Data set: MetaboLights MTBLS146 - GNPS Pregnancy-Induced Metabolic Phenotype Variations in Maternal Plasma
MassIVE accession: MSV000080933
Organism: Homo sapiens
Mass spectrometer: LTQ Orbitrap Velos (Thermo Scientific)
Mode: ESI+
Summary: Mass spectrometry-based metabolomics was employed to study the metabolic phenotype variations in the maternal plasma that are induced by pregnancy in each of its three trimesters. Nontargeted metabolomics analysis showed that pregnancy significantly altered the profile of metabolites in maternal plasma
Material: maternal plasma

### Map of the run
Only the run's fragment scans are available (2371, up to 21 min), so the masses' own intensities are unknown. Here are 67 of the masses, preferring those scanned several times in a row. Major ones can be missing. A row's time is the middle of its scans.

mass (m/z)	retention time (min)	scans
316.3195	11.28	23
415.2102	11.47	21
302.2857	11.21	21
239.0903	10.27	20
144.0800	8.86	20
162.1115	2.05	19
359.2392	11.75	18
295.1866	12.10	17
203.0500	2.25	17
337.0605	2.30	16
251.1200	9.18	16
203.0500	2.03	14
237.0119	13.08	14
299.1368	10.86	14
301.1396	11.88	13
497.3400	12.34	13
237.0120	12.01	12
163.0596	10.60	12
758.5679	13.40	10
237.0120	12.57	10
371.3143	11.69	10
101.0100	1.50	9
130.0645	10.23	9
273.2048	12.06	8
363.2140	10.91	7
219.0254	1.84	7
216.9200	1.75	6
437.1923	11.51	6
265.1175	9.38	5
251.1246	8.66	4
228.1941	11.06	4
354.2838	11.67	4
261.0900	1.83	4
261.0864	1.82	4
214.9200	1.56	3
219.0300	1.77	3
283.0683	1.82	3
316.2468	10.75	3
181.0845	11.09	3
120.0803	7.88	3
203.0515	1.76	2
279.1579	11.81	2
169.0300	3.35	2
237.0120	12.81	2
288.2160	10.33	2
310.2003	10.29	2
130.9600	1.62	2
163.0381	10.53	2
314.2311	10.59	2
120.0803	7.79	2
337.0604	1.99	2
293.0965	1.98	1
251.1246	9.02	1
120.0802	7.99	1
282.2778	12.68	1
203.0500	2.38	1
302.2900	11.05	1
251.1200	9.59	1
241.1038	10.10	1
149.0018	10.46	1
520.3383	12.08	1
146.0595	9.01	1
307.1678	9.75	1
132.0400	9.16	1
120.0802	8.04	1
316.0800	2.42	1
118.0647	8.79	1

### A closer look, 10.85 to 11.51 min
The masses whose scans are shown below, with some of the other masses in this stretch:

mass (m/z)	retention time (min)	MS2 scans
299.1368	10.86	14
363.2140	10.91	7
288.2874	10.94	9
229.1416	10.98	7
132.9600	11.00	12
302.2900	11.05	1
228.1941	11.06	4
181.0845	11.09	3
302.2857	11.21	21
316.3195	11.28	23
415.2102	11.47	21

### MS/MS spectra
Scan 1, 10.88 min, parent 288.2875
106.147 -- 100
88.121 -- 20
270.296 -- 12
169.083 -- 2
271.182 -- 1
Tentative composition C17H38NO2+. This scan alone may not settle the call. Some main peaks are unassigned, so the spectrum may be mixed.

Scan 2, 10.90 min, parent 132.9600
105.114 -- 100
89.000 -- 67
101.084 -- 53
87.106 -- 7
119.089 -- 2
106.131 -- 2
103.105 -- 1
Likely inorganic or metal-containing ion. This scan alone may not settle the call.

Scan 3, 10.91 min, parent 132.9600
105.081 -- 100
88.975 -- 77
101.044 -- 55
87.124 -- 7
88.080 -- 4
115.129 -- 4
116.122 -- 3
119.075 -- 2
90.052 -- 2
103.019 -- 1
Likely inorganic or metal-containing ion. This scan alone may not settle the call.

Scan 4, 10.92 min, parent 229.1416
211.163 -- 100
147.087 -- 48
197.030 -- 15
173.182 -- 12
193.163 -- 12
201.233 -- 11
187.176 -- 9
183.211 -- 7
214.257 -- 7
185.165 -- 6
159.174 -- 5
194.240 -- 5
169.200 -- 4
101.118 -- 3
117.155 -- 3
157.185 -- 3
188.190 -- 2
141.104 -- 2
Tentative composition C12H21O4+. This scan alone may not settle the call. Some main peaks are unassigned, so the spectrum may be mixed.

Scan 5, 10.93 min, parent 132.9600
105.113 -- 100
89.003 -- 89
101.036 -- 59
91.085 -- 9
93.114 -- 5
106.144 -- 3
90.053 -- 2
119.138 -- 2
Likely inorganic or metal-containing ion. This scan alone may not settle the call.

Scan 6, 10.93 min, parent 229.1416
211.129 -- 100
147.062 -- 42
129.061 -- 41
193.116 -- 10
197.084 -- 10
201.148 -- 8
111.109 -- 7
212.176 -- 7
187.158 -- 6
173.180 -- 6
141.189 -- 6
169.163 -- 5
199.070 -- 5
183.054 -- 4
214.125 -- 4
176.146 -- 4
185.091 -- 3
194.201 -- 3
Tentative composition C12H21O4+. This scan alone may not settle the call. Some main peaks are unassigned, so the spectrum may be mixed.

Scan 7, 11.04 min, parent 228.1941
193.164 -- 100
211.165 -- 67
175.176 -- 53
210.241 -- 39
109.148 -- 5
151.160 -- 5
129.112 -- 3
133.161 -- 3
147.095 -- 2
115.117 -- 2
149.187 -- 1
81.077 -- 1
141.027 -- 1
Tentative composition C13H26NO2+. This scan alone may not settle the call. Some main peaks are unassigned, so the spectrum may be mixed.

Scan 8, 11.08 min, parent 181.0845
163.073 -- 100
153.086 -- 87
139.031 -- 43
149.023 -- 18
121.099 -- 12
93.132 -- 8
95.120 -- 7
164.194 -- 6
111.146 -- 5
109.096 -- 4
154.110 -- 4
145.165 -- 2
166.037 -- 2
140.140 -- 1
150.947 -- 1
Tentative composition C10H13O3+. This scan alone may not settle the call.

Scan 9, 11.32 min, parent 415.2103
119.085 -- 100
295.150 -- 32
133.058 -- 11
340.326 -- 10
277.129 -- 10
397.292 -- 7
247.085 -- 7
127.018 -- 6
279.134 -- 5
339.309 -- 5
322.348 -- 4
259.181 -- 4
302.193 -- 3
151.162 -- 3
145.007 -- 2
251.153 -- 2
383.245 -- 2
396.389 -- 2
Tentative composition C24H31O6+. This scan alone may not settle the call.
Peak formulas, by exact mass: m/z 295.150 C23H19+ | m/z 119.085 C9H11+

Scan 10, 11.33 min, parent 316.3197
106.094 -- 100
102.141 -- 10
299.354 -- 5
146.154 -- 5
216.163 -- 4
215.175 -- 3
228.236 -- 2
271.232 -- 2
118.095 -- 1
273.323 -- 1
Tentative composition C19H42NO2+. This scan alone may not settle the call. Some main peaks are unassigned, so the spectrum may be mixed.

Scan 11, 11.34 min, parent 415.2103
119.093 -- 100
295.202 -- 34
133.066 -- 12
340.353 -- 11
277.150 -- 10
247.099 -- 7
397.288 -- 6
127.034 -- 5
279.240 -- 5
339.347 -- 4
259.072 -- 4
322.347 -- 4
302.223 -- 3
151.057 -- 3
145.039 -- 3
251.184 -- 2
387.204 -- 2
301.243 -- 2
Tentative composition C24H31O6+. This scan alone may not settle the call.

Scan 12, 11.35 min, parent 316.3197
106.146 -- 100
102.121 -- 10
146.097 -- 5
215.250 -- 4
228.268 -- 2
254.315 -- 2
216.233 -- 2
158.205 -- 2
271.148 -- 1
Tentative composition C19H42NO2+. This scan alone may not settle the call. Some main peaks are unassigned, so the spectrum may be mixed.

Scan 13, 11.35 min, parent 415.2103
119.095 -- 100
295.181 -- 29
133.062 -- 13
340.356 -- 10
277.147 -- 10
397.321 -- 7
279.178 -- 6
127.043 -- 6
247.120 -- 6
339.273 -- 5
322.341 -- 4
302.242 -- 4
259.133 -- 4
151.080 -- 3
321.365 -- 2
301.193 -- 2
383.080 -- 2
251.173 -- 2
Tentative composition C22H32NaO6+. This scan alone may not settle the call. Some main peaks are unassigned, so the spectrum may be mixed.

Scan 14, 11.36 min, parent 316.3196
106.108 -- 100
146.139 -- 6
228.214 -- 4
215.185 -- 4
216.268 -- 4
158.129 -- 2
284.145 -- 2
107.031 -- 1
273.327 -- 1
Tentative composition C19H42NO2+. This scan alone may not settle the call. Some main peaks are unassigned, so the spectrum may be mixed.

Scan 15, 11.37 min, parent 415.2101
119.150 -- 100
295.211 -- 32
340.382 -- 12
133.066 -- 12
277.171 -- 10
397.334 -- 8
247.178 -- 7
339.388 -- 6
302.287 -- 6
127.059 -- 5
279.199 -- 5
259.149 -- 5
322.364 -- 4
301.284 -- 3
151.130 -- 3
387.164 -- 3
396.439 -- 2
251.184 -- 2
Tentative composition C24H31O6+. This scan alone may not settle the call. Some main peaks are unassigned, so the spectrum may be mixed.

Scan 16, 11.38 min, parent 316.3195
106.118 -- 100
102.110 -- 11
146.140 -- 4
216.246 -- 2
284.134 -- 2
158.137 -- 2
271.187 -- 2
Tentative composition C19H42NO2+. This scan alone may not settle the call. Some main peaks are unassigned, so the spectrum may be mixed.

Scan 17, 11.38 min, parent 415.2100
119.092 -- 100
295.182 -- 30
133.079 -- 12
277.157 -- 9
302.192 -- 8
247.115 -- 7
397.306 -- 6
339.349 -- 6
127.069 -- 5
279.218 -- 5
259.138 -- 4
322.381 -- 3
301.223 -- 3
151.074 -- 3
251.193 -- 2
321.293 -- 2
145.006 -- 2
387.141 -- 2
Tentative composition C24H31O6+. This scan alone may not settle the call.

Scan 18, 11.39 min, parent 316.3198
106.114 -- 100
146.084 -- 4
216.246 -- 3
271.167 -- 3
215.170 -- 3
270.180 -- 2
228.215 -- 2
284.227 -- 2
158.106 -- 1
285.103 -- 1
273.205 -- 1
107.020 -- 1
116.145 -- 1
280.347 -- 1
Tentative composition C19H42NO2+. This scan alone may not settle the call. Some main peaks are unassigned, so the spectrum may be mixed.

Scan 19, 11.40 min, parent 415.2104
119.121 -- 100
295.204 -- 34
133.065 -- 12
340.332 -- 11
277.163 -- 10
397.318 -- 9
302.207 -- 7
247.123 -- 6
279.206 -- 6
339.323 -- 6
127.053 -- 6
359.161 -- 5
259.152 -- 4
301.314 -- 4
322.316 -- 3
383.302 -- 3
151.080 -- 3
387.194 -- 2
Tentative composition C24H31O6+. This scan alone may not settle the call. Some main peaks are unassigned, so the spectrum may be mixed.

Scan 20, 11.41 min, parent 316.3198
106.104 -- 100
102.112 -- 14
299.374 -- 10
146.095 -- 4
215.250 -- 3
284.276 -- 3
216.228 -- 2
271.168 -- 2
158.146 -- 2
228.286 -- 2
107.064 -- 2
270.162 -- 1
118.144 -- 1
Tentative composition C19H42NO2+. This scan alone may not settle the call. Some main peaks are unassigned, so the spectrum may be mixed.

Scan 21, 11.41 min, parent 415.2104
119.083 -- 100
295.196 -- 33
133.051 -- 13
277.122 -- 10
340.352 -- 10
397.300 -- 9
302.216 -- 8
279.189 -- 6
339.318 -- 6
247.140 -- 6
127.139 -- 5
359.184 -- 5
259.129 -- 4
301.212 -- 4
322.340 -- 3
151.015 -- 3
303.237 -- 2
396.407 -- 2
Tentative composition C24H31O6+. This scan alone may not settle the call. Some main peaks are unassigned, so the spectrum may be mixed.

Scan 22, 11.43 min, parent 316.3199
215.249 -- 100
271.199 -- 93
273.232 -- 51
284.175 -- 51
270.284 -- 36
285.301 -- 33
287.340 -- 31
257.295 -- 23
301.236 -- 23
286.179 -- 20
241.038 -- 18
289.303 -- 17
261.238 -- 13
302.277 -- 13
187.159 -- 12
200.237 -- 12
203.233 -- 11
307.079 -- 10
Tentative composition C19H42NO2+. This scan alone may not settle the call. Some main peaks are unassigned, so the spectrum may be mixed.

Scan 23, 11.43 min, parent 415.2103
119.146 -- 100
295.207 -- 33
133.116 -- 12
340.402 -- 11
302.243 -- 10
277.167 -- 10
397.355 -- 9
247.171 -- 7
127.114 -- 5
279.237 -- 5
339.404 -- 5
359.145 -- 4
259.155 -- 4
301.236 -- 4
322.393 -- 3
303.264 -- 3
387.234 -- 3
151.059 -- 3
Tentative composition C24H31O6+. This scan alone may not settle the call. Some main peaks are unassigned, so the spectrum may be mixed.

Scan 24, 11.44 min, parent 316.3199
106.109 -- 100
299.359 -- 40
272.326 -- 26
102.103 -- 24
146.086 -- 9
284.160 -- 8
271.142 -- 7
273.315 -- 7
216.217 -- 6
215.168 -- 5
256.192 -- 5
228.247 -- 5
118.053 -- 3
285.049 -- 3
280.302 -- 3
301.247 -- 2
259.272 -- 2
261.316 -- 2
Tentative composition C19H42NO2+. This scan alone may not settle the call. Some main peaks are unassigned, so the spectrum may be mixed.

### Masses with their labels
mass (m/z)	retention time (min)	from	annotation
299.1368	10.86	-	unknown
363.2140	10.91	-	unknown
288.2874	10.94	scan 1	tentatively C17H38NO2+ (the spectrum may be mixed)
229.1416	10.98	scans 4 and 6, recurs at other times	tentatively C12H21O4+ (the spectrum may be mixed) (perhaps background, or a peak's tail)
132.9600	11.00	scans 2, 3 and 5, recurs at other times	probably an inorganic or metal-containing ion (perhaps background, or a peak's tail)
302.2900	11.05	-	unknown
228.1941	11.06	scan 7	tentatively C13H26NO2+ (the spectrum may be mixed)
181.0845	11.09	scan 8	tentatively C10H13O3+
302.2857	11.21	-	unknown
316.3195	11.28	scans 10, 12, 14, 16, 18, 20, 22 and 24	tentatively C19H42NO2+ (the spectrum may be mixed)
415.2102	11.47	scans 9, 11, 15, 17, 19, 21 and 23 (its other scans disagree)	tentatively C24H31O6+